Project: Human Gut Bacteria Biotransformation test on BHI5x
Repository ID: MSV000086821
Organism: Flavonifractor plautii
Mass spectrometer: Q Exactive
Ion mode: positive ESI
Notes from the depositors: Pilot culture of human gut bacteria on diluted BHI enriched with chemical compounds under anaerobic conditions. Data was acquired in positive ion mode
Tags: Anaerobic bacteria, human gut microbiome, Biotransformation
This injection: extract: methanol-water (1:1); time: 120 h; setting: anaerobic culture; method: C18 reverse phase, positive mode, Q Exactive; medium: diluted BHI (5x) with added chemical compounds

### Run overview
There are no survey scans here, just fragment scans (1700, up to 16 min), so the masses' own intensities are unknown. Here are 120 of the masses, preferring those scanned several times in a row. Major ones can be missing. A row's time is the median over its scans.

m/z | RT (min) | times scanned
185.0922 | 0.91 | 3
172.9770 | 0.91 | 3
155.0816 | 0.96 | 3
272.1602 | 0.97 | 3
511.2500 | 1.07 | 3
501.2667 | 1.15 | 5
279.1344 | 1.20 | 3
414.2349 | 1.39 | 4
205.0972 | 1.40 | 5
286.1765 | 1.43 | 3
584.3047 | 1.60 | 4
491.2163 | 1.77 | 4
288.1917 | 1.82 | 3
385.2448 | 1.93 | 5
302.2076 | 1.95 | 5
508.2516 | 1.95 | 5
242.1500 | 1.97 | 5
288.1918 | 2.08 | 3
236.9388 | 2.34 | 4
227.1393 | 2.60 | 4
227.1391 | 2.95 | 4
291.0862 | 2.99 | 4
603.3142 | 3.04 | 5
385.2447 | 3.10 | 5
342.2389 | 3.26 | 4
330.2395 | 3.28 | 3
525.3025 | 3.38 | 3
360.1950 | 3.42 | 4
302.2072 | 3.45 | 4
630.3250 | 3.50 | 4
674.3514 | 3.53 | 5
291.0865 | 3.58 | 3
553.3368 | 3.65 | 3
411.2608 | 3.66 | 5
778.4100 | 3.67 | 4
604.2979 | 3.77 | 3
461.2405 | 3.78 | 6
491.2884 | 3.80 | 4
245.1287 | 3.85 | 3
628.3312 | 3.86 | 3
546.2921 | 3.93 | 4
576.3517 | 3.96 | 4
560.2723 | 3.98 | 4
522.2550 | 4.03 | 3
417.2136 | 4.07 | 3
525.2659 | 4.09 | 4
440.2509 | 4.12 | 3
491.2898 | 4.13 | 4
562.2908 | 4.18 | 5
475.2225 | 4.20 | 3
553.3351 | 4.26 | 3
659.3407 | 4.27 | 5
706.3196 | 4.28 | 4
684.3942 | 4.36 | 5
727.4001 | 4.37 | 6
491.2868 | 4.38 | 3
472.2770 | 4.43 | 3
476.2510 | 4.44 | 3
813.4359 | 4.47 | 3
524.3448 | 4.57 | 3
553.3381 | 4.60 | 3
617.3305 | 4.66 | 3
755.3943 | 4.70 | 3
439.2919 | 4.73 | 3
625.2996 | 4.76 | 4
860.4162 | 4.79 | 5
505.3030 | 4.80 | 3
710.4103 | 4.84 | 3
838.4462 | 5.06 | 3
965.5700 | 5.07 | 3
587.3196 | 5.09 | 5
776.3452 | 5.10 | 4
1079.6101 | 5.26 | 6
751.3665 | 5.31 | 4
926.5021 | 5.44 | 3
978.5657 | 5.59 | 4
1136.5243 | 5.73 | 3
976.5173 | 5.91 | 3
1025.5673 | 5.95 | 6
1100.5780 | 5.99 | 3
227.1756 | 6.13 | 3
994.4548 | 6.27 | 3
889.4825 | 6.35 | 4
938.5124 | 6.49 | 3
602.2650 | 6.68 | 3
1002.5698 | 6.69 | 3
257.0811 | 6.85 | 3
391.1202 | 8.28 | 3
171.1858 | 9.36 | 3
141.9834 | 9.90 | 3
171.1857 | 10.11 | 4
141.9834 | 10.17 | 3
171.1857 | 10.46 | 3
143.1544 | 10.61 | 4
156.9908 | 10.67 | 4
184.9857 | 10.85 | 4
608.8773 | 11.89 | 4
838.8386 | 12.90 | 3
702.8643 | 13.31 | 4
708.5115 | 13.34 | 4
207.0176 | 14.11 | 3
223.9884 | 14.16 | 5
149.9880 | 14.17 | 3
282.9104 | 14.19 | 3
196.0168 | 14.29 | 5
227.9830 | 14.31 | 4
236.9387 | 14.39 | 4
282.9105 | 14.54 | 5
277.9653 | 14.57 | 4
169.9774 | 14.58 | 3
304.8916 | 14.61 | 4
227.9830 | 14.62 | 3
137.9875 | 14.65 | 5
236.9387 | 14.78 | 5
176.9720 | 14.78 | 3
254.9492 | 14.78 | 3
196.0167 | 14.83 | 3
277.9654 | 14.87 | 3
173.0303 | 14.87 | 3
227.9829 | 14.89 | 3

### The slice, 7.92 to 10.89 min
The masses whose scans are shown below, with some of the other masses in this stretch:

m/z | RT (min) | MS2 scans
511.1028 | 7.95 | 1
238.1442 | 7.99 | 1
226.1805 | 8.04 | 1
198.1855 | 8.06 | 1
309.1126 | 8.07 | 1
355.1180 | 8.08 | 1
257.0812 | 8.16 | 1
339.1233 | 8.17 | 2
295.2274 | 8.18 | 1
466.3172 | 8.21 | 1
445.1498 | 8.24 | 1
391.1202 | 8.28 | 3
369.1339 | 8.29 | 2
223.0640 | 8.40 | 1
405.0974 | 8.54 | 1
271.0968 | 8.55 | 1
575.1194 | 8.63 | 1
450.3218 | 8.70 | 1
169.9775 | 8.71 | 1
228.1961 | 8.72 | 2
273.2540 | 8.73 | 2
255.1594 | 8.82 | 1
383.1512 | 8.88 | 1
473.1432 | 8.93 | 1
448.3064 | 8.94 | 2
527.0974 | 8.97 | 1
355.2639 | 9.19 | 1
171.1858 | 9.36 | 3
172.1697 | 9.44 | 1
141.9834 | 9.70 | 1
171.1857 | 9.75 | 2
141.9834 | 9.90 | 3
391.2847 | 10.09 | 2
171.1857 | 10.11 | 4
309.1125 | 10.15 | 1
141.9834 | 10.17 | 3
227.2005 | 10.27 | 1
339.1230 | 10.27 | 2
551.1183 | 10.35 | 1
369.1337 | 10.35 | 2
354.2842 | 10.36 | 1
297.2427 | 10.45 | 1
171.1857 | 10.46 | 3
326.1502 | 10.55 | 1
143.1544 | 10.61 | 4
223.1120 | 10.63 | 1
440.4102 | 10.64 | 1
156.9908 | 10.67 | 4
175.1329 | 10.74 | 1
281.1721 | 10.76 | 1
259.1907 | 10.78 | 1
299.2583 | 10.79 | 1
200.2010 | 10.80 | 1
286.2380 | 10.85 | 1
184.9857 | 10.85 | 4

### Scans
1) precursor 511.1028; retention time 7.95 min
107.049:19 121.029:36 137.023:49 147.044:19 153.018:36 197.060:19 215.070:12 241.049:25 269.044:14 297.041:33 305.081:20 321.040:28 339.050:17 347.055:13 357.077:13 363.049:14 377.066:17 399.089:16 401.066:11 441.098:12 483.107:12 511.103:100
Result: Composition C29H19O9+; not identified further.
Peaks: 107.049: C7H7O+ | 121.029: C7H5O2+ | 137.023: C7H5O3+ | 147.044: C9H7O2+ | 153.018: C7H5O4+ | 197.060: C13H9O2+ | 215.070: C13H11O3+ | 241.049: C14H9O4+ | 269.044: C15H9O5+ | 297.041: C16H9O6+ | 305.081: C19H13O4+ | 339.050: C18H11O7+ | 347.055: C20H11O6+ | 357.077: C22H13O5+ | 363.049: C20H11O7+ | 377.066: C21H13O7+ | 401.066: C23H13O7+ | 441.098: C26H17O7+ (C3H2O2 lost) | 483.107: C28H19O8+ (CO lost) | 511.103: C29H19O9+ precursor

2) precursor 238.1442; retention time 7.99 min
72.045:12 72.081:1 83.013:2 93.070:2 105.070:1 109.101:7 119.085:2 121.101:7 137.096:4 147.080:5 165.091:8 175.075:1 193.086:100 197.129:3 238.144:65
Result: Likely formula C13H19NO3 ([M+H]+, ion C13H20NO3+).
Peaks: 72.045: C3H6NO+ | 109.101: C8H13+ | 121.101: C9H13+ | 137.096: C9H13O+ | 147.080: C10H11O+ (C3H9NO2 lost) | 165.091: C10H13O2+ (C3H7NO lost) | 193.086: C11H13O3+ (C2H7N lost) | 238.144: C13H20NO3+ precursor
Chance of each structure for C13H19NO3 [M+H]+: CC1=C(C(=O)N(C)C)C2(CCCCC2)OC1=O: 0.11 | not listed: 0.89

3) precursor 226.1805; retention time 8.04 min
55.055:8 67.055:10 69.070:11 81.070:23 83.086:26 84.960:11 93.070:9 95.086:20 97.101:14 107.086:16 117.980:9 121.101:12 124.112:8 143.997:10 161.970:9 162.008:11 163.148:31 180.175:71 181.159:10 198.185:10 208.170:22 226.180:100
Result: Composition C13H24NO2+; not identified further.
Peaks: 55.055: C4H7+ | 67.055: C5H7+ | 69.070: C5H9+ | 81.070: C6H9+ | 83.086: C6H11+ | 93.070: C7H9+ | 95.086: C7H11+ | 97.101: C7H13+ | 107.086: C8H11+ | 121.101: C9H13+ | 124.112: C8H14N+ | 163.148: C12H19+ (CH5NO2 lost) | 180.175: C12H22N+ (CH2O2 lost) | 181.159: C12H21O+ (CH3NO lost) | 198.185: C12H24NO+ (CO lost) | 208.170: C13H22NO+ (H2O lost) | 226.180: C13H24NO2+ precursor

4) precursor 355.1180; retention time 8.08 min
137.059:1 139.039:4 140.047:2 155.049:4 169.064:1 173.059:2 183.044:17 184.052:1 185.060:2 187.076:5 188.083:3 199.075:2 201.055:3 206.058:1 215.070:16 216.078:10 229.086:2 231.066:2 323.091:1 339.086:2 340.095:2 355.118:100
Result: Likely formula C20H18O6 ([M+H]+, ion C20H19O6+).
Peaks: 137.059: C8H9O2+ | 139.039: C7H7O3+ | 155.049: C11H7O+ | 169.064: C12H9O+ | 173.059: C11H9O2+ | 183.044: C12H7O2+ | 185.060: C12H9O2+ | 187.076: C12H11O2+ | 188.083: C12H12O2+• | 199.075: C13H11O2+ | 201.055: C12H9O3+ | 215.070: C13H11O3+ | 216.078: C13H12O3+• | 229.086: C14H13O3+ | 231.066: C13H11O4+ | 323.091: C19H15O5+ (CH4O lost) | 339.086: C19H15O6+ (CH4 lost) | 340.095: C19H16O6+• | 355.118: C20H19O6+ precursor

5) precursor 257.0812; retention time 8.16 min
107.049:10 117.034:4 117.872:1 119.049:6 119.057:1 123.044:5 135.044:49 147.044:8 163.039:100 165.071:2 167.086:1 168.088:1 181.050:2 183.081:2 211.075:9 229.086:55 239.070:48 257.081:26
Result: Likely formula C15H12O4 ([M+H]+, ion C15H13O4+).
Peaks: 107.049: C7H7O+ | 117.034: C8H5O+ | 119.049: C8H7O+ | 123.044: C7H7O2+ | 135.044: C8H7O2+ | 147.044: C9H7O2+ | 163.039: C9H7O3+ (C6H6O lost) | 211.075: C14H11O2+ (CH2O2 lost) | 229.086: C14H13O3+ (CO lost) | 239.070: C15H11O3+ (H2O lost) | 257.081: C15H13O4+ precursor
Chance of each structure for C15H12O4 [M+H]+: 5-hydroxy-3-(4-hydroxyphenyl)-2,3-dihydrochromen-4-one, O=C1c2c(O)cccc2OCC1c1ccc(O)cc1: 0.07 | 2-Dehydro-O-desmethylangolensin, C=C(C(=O)c1ccc(O)cc1O)c1ccc(O)cc1: 0.05 | not listed: 0.88

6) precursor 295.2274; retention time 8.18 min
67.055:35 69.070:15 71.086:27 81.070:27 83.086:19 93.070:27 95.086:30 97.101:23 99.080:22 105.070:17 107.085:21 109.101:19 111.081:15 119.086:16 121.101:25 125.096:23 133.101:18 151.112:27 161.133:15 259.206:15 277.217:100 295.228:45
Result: Composition C18H31O3+; not identified further.
Peaks: 67.055: C5H7+ | 69.070: C5H9+ | 71.086: C5H11+ | 81.070: C6H9+ | 83.086: C6H11+ | 93.070: C7H9+ | 95.086: C7H11+ | 97.101: C7H13+ | 99.080: C6H11O+ | 105.070: C8H9+ | 107.085: C8H11+ | 109.101: C8H13+ | 111.081: C7H11O+ | 119.086: C9H11+ | 121.101: C9H13+ | 125.096: C8H13O+ | 133.101: C10H13+ | 151.112: C10H15O+ | 161.133: C12H17+ | 259.206: C18H27O+ (2 H2O lost) | 277.217: C18H29O2+ (H2O lost) | 295.228: C18H31O3+ precursor

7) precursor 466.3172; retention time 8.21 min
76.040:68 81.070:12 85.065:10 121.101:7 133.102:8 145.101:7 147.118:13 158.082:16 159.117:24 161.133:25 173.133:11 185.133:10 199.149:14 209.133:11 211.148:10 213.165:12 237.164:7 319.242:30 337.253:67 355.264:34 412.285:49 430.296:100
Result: [M+H]+ of C26H43NO6; best candidate, uncertain: glycohyocholic acid, CC(CCC(=O)NCC(=O)O)C1CCC2C3C(O)C(O)C4CC(O)CCC4(C)C3CCC12C. Likely class: Steroids and steroid derivatives.
Peaks: 76.040: C2H6NO2+ | 81.070: C6H9+ | 85.065: C5H9O+ | 121.101: C9H13+ | 133.102: C10H13+ | 145.101: C11H13+ | 147.118: C11H15+ | 158.082: C7H12NO3+ | 159.117: C12H15+ | 161.133: C12H17+ | 173.133: C13H17+ | 185.133: C14H17+ | 199.149: C15H19+ | 209.133: C16H17+ | 211.148: C16H19+ | 237.164: C18H21+ | 319.242: C24H31+ | 337.253: C24H33O+ | 355.264: C24H35O2+ | 412.285: C26H38NO3+ (3 H2O lost) | 430.296: C26H40NO4+ (2 H2O lost)
Chance of each structure for C26H43NO6 [M+H]+: glycohyocholic acid, CC(CCC(=O)NCC(=O)O)C1CCC2C3C(O)C(O)C4CC(O)CCC4(C)C3CCC12C: 0.68 | not listed: 0.32

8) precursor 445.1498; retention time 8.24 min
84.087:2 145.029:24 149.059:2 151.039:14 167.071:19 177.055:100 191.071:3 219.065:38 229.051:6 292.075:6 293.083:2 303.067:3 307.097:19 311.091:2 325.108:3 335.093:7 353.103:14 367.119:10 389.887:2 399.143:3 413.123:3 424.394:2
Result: Likely formula C23H24O9 ([M+H]+, ion C23H25O9+).
Peaks: 145.029: C9H5O2+ | 151.039: C8H7O3+ | 167.071: C9H11O3+ | 177.055: C10H9O3+ | 219.065: C12H11O4+ | 307.097: C19H15O4+ | 335.093: C20H15O5+ | 353.103: C20H17O6+ (C3H8O3 lost) | 367.119: C21H19O6+ (C2H6O3 lost)
Chance of each structure for C23H24O9 [M+H]+: COC(=O)C=Cc1ccc(OC(CO)C(=O)c2ccc(OC(C)=O)c(OC)c2)c(OC)c1: 0.09 | COc1cc(C=CC(=O)C(O)C(O)C(O)C(=O)C=Cc2ccc(O)c(OC)c2)ccc1O: 0.04 | COc1cc(C=CC(=O)C(O)(C(=O)C=Cc2ccc(O)c(OC)c2)C(O)CO)ccc1O (in silico): 0.04 | Diferuloyl glycerol, COc1cc(C=CC(=O)OCC(O)COC(=O)C=Cc2ccc(O)c(OC)c2)ccc1O: 0.04 | not listed: 0.79

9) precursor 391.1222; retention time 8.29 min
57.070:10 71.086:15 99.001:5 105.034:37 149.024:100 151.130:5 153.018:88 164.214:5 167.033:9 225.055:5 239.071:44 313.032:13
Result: By mass alone: 71.086 C5H11+, 57.070 C4H9+.

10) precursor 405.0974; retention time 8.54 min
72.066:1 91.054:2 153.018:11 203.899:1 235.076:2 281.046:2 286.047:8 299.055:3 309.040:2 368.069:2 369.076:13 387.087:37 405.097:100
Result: Best ion formula, uncertain: C23H17O7+.
Peaks: 91.054: C7H7+ | 153.018: C7H5O4+ | 235.076: C16H11O2+ | 286.047: C15H10O6+• | 299.055: C16H11O6+ | 309.040: C17H9O6+ (C6H8O lost) | 369.076: C23H13O5+ (2 H2O lost) | 387.087: C23H15O6+ (H2O lost) | 405.097: C23H17O7+ precursor

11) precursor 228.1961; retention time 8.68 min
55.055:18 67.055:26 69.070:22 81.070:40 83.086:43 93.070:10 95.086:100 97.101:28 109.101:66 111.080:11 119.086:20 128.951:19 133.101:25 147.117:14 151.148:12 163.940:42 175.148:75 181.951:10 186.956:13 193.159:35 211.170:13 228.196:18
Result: Composition C13H26NO2+; not identified further.
Peaks: 55.055: C4H7+ | 67.055: C5H7+ | 69.070: C5H9+ | 81.070: C6H9+ | 83.086: C6H11+ | 93.070: C7H9+ | 95.086: C7H11+ | 97.101: C7H13+ | 109.101: C8H13+ | 111.080: C7H11O+ | 119.086: C9H11+ | 133.101: C10H13+ | 147.117: C11H15+ | 151.148: C11H19+ (C2H7NO2 lost) | 175.148: C13H19+ (2 H2O + NH3 lost) | 193.159: C13H21O+ (H2O + NH3 lost) | 211.170: C13H23O2+ (NH3 lost) | 228.196: C13H26NO2+ precursor

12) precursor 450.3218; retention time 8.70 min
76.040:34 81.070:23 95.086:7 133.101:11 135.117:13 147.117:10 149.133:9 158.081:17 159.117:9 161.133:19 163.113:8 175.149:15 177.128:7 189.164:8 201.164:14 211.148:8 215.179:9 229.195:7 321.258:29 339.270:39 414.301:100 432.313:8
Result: Level 2: Glycoursodeoxycholic acid | C26H43NO5 | [M+H]+ | C1(O)CCC2(C)C(C1)CC(O)C1C2CCC2(C)C(C(C)CCC(=O)NCC(=O)O)CCC12 Ambiguous: glycodeoxycholic acid (CC(CCC(=O)NCC(=O)O)C1CCC2C3CCC4CC(O)CCC4(C)C3CC(O)C12C) fits too.
Peaks: 76.040: C2H6NO2+ | 81.070: C6H9+ | 95.086: C7H11+ | 133.101: C10H13+ | 135.117: C10H15+ | 147.117: C11H15+ | 149.133: C11H17+ | 158.081: C7H12NO3+ | 159.117: C12H15+ | 161.133: C12H17+ | 163.113: C11H15O+ | 175.149: C13H19+ | 177.128: C12H17O+ | 189.164: C14H21+ | 201.164: C15H21+ | 211.148: C16H19+ | 215.179: C16H23+ | 229.195: C17H25+ | 321.258: C24H33+ | 339.270: C24H35O+ | 414.301: C26H40NO3+ (2 H2O lost) | 432.313: C26H42NO4+ (H2O lost)

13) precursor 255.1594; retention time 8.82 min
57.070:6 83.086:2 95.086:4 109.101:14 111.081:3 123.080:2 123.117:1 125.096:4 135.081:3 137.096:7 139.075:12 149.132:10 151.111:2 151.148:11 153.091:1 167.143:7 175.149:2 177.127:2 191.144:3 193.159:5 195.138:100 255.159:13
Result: Composition C14H23O4+; not identified further.
Peaks: 57.070: C4H9+ | 109.101: C8H13+ | 137.096: C9H13O+ | 139.075: C8H11O2+ | 149.132: C11H17+ | 151.148: C11H19+ | 167.143: C11H19O+ (C3H4O3 lost) | 193.159: C13H21O+ (CH2O3 lost) | 195.138: C12H19O2+ (C2H4O2 lost) | 255.159: C14H23O4+ precursor

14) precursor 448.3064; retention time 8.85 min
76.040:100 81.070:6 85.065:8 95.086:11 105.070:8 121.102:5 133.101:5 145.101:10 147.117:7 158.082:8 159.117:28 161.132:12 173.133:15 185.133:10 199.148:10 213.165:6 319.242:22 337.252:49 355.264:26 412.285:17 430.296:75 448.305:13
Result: Likely formula C26H41NO5 ([M+H]+, ion C26H42NO5+). Likely class: Steroids and steroid derivatives.
Peaks: 76.040: C2H6NO2+ | 81.070: C6H9+ | 85.065: C5H9O+ | 95.086: C7H11+ | 105.070: C8H9+ | 121.102: C9H13+ | 133.101: C10H13+ | 145.101: C11H13+ | 147.117: C11H15+ | 158.082: C7H12NO3+ | 159.117: C12H15+ | 161.132: C12H17+ | 173.133: C13H17+ | 185.133: C14H17+ | 199.148: C15H19+ | 319.242: C24H31+ | 337.252: C24H33O+ | 355.264: C24H35O2+ (C2H7NO3 lost) | 412.285: C26H38NO3+ (2 H2O lost) | 430.296: C26H40NO4+ (H2O lost) | 448.305: C26H42NO5+ precursor
Chance of each structure for C26H41NO5 [M+H]+: 7-oxo-glycolithocholate, CC(CCC(=O)NCC(=O)O)C1CCC2C3C(=O)CC4CC(O)CCC4(C)C3CCC12C: 0.18 | CC(CCC(=O)NCC(=O)O)C1CCC2C3CC(=O)C4CC(O)CCC4(C)C3CCC12C (in silico): 0.03 | not listed: 0.79

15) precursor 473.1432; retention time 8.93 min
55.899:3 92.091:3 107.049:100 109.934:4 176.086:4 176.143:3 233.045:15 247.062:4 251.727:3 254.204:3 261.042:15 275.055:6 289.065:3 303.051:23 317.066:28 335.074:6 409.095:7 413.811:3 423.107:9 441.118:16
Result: Best ion formula, uncertain: C24H25O10+.
Peaks: 107.049: C7H7O+ | 233.045: C12H9O5+ | 275.055: C14H11O6+ | 303.051: C15H11O7+ | 317.066: C16H13O7+ | 423.107: C23H19O8+ | 441.118: C23H21O9+ (CH4O lost)

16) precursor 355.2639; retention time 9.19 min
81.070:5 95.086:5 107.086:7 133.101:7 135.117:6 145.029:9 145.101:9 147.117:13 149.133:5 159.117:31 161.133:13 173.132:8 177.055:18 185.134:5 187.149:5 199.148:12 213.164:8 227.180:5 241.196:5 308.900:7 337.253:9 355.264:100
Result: Composition C24H35O2+; not identified further. Likely class: Steroids and steroid derivatives.
Peaks: 81.070: C6H9+ | 95.086: C7H11+ | 107.086: C8H11+ | 133.101: C10H13+ | 135.117: C10H15+ | 145.029: C9H5O2+ | 145.101: C11H13+ | 147.117: C11H15+ | 149.133: C11H17+ | 159.117: C12H15+ | 161.133: C12H17+ | 173.132: C13H17+ | 185.134: C14H17+ | 187.149: C14H19+ | 199.148: C15H19+ | 213.164: C16H21+ | 227.180: C17H23+ | 241.196: C18H25+ | 337.253: C24H33O+ (H2O lost) | 355.264: C24H35O2+ precursor

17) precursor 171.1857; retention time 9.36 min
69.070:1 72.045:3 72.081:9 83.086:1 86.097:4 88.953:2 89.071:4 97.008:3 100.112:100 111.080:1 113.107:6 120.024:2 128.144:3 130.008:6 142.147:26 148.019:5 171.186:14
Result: Likely formula C10H22N2 ([M+H]+, ion C10H23N2+).
Peaks: 72.081: C4H10N+ (C6H13N lost) | 86.097: C5H12N+ (C5H11N lost) | 100.112: C6H14N+ (C4H9N lost) | 113.107: C6H13N2+ (C4H10 lost) | 171.186: C10H23N2+ precursor
Chance of each structure for C10H22N2 [M+H]+: N,N,N',N'-tetraethylethene-1,2-diamine, CCN(C=CN(CC)CC)CC: 0.17 | not listed: 0.83

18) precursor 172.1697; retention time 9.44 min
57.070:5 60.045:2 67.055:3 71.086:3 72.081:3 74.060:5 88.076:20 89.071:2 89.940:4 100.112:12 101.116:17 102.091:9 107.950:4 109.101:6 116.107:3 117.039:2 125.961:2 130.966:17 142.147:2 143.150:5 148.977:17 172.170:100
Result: Likely formula C10H21NO ([M+H]+, ion C10H22NO+).
Peaks: 57.070: C4H9+ | 60.045: C2H6NO+ | 67.055: C5H7+ | 71.086: C5H11+ | 72.081: C4H10N+ | 74.060: C3H8NO+ (C7H14 lost) | 88.076: C4H10NO+ (C6H12 lost) | 100.112: C6H14N+ (C4H8O lost) | 102.091: C5H12NO+ (C5H10 lost) | 109.101: C8H13+ | 116.107: C6H14NO+ (C4H8 lost) | 172.170: C10H22NO+ precursor
Chance of each structure for C10H21NO [M+H]+: Decanamide, CCCCCCCCCC(N)=O: 0.12 | N,N-Dimethyloctanamide, CCCCCCCC(=O)N(C)C: 0.07 | not listed: 0.81

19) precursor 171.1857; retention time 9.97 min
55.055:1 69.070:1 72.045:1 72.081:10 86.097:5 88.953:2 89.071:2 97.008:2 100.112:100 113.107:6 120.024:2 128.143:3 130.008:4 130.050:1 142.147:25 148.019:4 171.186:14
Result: Likely formula C10H22N2 ([M+H]+, ion C10H23N2+).
Peaks: 72.081: C4H10N+ (C6H13N lost) | 86.097: C5H12N+ (C5H11N lost) | 100.112: C6H14N+ (C4H9N lost) | 113.107: C6H13N2+ (C4H10 lost) | 171.186: C10H23N2+ precursor
Chance of each structure for C10H22N2 [M+H]+: N,N,N',N'-tetraethylethene-1,2-diamine, CCN(C=CN(CC)CC)CC: 0.17 | not listed: 0.83

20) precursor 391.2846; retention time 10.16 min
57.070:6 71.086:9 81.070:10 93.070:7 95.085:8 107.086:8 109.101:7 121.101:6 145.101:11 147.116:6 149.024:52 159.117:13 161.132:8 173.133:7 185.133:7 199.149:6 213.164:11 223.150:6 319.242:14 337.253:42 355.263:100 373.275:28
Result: Composition C24H39O4+; not identified further.
Peaks: 57.070: C4H9+ | 71.086: C5H11+ | 81.070: C6H9+ | 93.070: C7H9+ | 95.085: C7H11+ | 107.086: C8H11+ | 109.101: C8H13+ | 121.101: C9H13+ | 145.101: C11H13+ | 147.116: C11H15+ | 149.024: C8H5O3+ | 159.117: C12H15+ | 161.132: C12H17+ | 173.133: C13H17+ | 185.133: C14H17+ | 199.149: C15H19+ | 213.164: C16H21+ | 319.242: C24H31+ | 337.253: C24H33O+ (3 H2O lost) | 355.263: C24H35O2+ (2 H2O lost) | 373.275: C24H37O3+ (H2O lost)

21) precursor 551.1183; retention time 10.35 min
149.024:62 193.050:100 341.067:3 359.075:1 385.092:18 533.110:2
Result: Composition C28H23O12+; not identified further.
Peaks: 149.024: C8H5O3+ | 193.050: C10H9O4+ | 385.092: C20H17O8+

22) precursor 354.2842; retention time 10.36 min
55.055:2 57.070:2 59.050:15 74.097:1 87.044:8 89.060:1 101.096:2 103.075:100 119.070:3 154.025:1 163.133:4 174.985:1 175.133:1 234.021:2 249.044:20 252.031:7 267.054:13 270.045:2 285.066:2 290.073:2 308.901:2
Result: Likely formula C17H36O6 ([M+NH4]+, ion C17H40NO6+). Likely class: Organooxygen compounds.
Peaks: 59.050: C3H7O+ | 87.044: C4H7O2+ | 103.075: C5H11O2+
Chance of each structure for C17H36O6 [M+NH4]+: CCCCOCCOCCOCOCCOCCOCCCC: 0.42 | not listed: 0.58

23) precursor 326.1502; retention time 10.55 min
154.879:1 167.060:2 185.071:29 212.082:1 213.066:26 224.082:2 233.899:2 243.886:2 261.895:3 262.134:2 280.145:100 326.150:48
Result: Likely formula C18H19N3O3 ([M+H]+, ion C18H20N3O3+).
Peaks: 185.071: C11H9N2O+ | 213.066: C12H9N2O2+ | 280.145: C17H18N3O+ (CH2O2 lost) | 326.150: C18H20N3O3+ precursor
Chance of each structure for C18H19N3O3 [M+H]+: CCC(C)C(NC(=O)c1cc2c(cn1)[nH]c1ccccc12)C(=O)O: 0.05 | CC(C)CC(NC(=O)c1nccc2c1[nH]c1ccccc12)C(=O)O (in silico): 0.04 | CC(C)CC(NC(=O)c1cc2c(cn1)[nH]c1ccccc12)C(=O)O: 0.03 | not listed: 0.88

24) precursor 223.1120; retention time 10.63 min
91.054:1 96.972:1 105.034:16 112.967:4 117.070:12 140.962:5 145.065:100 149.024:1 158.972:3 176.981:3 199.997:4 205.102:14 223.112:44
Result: Likely formula C16H14O ([M+H]+, ion C16H15O+).
Peaks: 105.034: C7H5O+ | 117.070: C9H9+ | 145.065: C10H9O+ (C6H6 lost) | 205.102: C16H13+ (H2O lost) | 223.112: C16H15O+ precursor
Chance of each structure for C16H14O [M+H]+: 4-phenyl-3,4-dihydro-2H-naphthalen-1-one, O=C1CCC(c2ccccc2)c2ccccc21: 0.09 | Dypnone, CC(=CC(=O)c1ccccc1)c1ccccc1: 0.07 | not listed: 0.84

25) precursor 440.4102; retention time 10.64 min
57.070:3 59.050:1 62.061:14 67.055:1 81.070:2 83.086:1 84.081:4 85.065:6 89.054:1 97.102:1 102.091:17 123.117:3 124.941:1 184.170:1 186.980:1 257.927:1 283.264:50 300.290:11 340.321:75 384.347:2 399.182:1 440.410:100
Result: Likely formula C27H53NO3 ([M+H]+, ion C27H54NO3+). Likely class: Fatty Acyls.
Peaks: 57.070: C4H9+ | 62.061: C2H8NO+ | 84.081: C5H10N+ | 85.065: C5H9O+ | 102.091: C5H12NO+ | 123.117: C9H15+ | 283.264: C18H35O2+ | 300.290: C18H38NO2+ | 340.321: C21H42NO2+ | 440.410: C27H54NO3+ precursor
Chance of each structure for C27H53NO3 [M+H]+: CCCCCCCCCCCCCCCC(=O)OCCN1C(C)(C)CC(O)CC1(C)C (in silico): 0.20 | not listed: 0.80

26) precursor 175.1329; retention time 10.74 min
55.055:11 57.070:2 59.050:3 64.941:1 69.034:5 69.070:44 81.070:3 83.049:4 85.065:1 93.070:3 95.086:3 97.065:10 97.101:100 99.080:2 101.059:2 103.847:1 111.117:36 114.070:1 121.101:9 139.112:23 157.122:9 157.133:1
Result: Likely formula C9H18O3 ([M+H]+, ion C9H19O3+).
Peaks: 55.055: C4H7+ | 69.034: C4H5O+ | 69.070: C5H9+ | 97.065: C6H9O+ | 97.101: C7H13+ (C2H6O3 lost) | 111.117: C8H15+ (CH2O2 + H2O lost) | 121.101: C9H13+ (3 H2O lost) | 139.112: C9H15O+ (2 H2O lost) | 157.122: C9H17O2+ (H2O lost)
Chance of each structure for C9H18O3 [M+H]+: Nonanoic acid, 3-hydroxy-, (S)-, CCCCCCC(O)CC(=O)O: 0.06 | 3-hydroxy-4-methyloctanoic acid, CCCCC(C)C(O)CC(=O)O: 0.05 | not listed: 0.89

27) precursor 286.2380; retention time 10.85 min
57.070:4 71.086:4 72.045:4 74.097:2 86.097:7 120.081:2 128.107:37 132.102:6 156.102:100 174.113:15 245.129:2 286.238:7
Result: Likely formula C16H31NO3 ([M+H]+, ion C16H32NO3+). Likely class: Carboxylic acids and derivatives.
Peaks: 57.070: C4H9+ | 86.097: C5H12N+ | 128.107: C7H14NO+ | 132.102: C6H14NO2+ | 156.102: C8H14NO2+ | 174.113: C8H16NO3+ | 286.238: C16H32NO3+ precursor
Chance of each structure for C16H31NO3 [M+H]+: Leu-C10:0, CCCCCCCCCC(=O)NC(CC(C)C)C(=O)O: 0.40 | not listed: 0.60

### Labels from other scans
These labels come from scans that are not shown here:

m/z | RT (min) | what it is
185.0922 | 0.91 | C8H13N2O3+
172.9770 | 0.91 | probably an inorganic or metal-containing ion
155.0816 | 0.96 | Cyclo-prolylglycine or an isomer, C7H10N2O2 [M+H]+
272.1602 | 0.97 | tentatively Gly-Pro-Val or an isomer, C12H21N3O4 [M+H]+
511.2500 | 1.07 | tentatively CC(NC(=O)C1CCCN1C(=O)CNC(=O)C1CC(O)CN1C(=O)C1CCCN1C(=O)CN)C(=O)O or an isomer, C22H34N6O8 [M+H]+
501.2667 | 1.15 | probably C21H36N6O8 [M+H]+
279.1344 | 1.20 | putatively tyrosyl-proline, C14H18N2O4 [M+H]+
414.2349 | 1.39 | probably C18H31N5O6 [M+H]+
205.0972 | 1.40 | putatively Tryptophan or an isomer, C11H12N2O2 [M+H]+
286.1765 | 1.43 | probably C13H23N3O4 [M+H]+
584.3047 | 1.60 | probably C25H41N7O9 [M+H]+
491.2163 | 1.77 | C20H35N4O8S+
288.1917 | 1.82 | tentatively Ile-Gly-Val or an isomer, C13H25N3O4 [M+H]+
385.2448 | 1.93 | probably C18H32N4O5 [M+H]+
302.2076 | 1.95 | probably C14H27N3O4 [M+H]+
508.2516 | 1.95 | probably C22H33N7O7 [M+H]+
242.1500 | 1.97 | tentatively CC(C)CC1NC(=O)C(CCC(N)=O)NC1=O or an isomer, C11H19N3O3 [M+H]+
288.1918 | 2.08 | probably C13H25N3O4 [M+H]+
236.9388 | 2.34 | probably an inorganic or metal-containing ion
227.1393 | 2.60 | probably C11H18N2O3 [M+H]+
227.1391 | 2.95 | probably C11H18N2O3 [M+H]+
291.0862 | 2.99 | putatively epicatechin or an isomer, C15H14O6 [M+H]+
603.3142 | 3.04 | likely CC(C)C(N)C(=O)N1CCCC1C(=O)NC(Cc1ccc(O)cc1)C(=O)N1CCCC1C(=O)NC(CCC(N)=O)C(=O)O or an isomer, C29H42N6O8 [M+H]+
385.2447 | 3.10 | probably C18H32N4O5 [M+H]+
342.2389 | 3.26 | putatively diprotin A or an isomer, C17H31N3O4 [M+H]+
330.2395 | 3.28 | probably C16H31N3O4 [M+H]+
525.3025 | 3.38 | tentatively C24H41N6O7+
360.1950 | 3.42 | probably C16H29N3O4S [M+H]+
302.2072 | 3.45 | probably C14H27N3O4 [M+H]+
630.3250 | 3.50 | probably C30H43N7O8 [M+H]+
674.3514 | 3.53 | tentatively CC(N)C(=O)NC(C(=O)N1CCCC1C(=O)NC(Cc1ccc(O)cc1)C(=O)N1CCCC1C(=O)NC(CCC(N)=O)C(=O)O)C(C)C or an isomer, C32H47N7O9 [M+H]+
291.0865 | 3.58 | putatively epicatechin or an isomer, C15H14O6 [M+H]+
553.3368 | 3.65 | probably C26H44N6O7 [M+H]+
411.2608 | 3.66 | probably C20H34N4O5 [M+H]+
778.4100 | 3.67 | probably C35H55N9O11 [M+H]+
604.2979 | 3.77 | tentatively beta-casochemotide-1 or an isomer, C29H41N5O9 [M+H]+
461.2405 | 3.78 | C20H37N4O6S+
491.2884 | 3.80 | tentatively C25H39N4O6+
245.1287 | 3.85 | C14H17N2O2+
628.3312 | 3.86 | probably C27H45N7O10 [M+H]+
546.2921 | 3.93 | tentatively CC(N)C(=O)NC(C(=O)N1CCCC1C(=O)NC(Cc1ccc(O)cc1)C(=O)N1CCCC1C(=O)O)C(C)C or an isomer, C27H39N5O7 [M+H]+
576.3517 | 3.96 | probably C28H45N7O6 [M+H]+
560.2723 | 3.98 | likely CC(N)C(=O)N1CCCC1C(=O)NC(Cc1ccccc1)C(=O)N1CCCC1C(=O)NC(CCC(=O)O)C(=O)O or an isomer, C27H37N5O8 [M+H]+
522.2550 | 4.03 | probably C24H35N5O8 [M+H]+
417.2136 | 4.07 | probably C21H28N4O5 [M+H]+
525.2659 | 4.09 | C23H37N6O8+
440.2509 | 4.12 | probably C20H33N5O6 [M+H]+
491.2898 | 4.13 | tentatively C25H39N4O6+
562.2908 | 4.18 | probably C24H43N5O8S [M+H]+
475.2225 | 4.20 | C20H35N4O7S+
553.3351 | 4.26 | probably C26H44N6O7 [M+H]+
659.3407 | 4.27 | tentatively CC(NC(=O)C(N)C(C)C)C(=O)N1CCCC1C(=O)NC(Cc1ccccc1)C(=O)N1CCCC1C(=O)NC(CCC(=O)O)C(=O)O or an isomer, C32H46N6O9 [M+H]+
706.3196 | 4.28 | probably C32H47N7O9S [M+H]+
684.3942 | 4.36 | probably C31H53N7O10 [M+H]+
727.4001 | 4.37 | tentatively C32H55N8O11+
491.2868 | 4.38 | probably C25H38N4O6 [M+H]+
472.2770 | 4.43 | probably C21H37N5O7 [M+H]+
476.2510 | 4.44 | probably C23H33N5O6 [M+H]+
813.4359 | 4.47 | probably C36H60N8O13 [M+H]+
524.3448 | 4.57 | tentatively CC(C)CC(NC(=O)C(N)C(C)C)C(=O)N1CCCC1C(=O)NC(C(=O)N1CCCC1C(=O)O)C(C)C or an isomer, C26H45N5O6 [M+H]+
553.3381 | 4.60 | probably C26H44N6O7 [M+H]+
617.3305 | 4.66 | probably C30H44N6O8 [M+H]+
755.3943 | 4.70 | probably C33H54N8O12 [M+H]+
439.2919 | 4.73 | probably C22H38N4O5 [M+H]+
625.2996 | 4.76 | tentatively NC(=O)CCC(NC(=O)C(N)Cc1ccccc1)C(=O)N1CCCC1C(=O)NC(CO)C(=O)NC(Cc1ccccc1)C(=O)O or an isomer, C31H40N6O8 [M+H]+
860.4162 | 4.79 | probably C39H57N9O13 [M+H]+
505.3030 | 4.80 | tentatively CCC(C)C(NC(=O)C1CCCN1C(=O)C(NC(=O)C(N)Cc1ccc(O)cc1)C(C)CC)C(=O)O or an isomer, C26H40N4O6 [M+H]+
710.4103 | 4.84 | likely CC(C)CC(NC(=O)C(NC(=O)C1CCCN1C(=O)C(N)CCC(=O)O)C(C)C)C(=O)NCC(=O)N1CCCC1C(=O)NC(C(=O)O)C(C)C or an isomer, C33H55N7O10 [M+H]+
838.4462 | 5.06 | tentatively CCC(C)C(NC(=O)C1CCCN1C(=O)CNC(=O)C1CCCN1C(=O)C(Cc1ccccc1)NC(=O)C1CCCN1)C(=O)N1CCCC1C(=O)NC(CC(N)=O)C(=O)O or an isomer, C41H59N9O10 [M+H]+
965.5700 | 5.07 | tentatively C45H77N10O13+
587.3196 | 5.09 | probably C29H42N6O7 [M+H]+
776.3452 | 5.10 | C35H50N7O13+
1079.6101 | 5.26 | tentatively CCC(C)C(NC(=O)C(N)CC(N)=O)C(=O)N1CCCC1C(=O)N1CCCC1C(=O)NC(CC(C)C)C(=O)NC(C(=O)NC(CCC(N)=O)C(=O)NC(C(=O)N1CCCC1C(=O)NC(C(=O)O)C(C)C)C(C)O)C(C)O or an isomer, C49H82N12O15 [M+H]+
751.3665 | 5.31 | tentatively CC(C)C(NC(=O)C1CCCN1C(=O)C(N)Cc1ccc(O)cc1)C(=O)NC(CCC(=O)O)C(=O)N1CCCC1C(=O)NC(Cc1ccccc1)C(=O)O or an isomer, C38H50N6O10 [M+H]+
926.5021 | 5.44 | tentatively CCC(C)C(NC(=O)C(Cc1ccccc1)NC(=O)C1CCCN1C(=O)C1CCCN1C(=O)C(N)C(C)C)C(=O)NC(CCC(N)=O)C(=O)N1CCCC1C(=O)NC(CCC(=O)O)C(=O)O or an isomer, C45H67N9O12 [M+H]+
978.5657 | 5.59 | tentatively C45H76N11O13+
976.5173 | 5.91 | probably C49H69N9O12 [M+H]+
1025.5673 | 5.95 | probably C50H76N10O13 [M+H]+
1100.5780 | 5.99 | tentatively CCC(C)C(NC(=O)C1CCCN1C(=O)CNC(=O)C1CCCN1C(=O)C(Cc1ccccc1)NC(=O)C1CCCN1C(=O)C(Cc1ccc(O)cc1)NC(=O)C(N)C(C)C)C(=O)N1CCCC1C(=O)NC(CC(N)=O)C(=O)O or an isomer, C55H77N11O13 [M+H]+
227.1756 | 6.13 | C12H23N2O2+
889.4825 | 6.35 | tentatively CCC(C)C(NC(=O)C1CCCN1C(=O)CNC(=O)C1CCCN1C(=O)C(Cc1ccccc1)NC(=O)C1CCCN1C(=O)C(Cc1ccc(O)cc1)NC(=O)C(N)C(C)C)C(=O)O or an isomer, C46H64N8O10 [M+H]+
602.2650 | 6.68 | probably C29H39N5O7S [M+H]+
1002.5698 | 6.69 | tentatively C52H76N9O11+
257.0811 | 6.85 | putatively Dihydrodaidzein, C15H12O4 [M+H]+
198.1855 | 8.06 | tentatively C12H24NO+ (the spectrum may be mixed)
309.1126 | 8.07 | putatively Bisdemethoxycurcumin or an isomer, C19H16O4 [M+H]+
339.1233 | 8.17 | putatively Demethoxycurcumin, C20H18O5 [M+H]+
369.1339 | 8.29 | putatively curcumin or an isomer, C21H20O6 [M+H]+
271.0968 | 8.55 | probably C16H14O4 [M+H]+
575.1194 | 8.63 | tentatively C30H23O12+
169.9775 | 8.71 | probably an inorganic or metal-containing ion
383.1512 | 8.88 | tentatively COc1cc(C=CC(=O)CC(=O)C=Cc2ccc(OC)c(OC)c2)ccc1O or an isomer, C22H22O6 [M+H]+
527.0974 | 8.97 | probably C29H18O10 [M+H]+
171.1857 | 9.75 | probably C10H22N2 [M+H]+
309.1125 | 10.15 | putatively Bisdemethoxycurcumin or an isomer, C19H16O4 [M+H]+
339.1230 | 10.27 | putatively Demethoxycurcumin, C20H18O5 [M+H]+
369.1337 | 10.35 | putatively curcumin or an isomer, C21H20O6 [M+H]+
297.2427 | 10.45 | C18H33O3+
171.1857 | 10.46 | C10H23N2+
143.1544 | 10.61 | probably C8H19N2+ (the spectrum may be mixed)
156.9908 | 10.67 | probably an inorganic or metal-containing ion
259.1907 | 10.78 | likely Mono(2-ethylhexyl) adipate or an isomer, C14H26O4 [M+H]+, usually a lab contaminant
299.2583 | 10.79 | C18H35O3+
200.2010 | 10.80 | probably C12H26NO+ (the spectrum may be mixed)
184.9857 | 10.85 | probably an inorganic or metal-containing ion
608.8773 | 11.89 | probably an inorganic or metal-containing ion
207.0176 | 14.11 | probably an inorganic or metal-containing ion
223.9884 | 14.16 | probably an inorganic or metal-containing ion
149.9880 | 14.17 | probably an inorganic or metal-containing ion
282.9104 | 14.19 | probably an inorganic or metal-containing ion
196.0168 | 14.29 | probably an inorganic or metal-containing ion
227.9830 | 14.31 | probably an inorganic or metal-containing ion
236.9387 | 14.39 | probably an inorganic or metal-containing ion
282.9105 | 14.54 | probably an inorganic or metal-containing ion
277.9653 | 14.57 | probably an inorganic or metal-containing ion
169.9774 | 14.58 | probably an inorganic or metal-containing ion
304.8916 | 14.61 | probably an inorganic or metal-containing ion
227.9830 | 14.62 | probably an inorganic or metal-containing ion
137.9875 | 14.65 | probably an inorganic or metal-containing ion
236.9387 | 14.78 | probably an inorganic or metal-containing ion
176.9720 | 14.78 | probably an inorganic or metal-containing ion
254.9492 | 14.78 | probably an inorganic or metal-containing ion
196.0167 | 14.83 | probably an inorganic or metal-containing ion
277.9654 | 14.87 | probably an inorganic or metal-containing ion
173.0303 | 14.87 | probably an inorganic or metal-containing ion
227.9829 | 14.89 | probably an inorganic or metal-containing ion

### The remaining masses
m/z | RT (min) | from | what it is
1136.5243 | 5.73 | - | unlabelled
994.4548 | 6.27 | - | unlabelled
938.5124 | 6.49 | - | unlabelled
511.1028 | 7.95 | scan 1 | C29H19O9+
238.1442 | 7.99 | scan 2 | probably C13H19NO3 [M+H]+
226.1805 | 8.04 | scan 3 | C13H24NO2+
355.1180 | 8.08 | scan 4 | probably C20H18O6 [M+H]+
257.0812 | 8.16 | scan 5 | probably C15H12O4 [M+H]+
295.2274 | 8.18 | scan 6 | C18H31O3+
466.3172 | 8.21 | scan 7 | tentatively glycohyocholic acid, C26H43NO6 [M+H]+
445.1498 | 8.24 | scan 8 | probably C23H24O9 [M+H]+
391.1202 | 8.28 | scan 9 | unlabelled
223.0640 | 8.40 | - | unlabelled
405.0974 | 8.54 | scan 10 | tentatively C23H17O7+
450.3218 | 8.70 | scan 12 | putatively Glycoursodeoxycholic acid or an isomer, C26H43NO5 [M+H]+
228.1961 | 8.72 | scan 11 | C13H26NO2+
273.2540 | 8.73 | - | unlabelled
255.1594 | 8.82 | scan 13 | C14H23O4+
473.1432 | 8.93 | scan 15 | tentatively C24H25O10+
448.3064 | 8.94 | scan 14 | probably C26H41NO5 [M+H]+
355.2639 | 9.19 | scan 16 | C24H35O2+
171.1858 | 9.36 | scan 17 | probably C10H22N2 [M+H]+
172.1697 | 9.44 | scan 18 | probably C10H21NO [M+H]+
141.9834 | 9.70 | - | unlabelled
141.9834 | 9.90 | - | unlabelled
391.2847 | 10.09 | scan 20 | C24H39O4+
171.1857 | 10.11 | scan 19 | probably C10H22N2 [M+H]+
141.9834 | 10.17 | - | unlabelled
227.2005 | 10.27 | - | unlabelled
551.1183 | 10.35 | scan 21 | C28H23O12+
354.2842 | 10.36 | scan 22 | probably C17H36O6 [M+NH4]+
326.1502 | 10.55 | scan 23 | probably C18H19N3O3 [M+H]+
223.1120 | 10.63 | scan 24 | probably C16H14O [M+H]+
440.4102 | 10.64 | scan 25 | probably C27H53NO3 [M+H]+
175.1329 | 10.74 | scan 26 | probably C9H18O3 [M+H]+
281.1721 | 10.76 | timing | probably [M+Na]+ of the molecule that gives 259.1907 (likely Mono(2-ethylhexyl) adipate or an isomer), usually a lab contaminant
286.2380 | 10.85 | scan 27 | probably C16H31NO3 [M+H]+
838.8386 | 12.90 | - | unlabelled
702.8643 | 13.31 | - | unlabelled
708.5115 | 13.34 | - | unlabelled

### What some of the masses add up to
- At 10.78 min, 2 masses probably come from one molecule, likely Mono(2-ethylhexyl) adipate or an isomer (C14H26O4), usually a lab contaminant: 259.1907 [M+H]+ and 281.1721 [M+Na]+.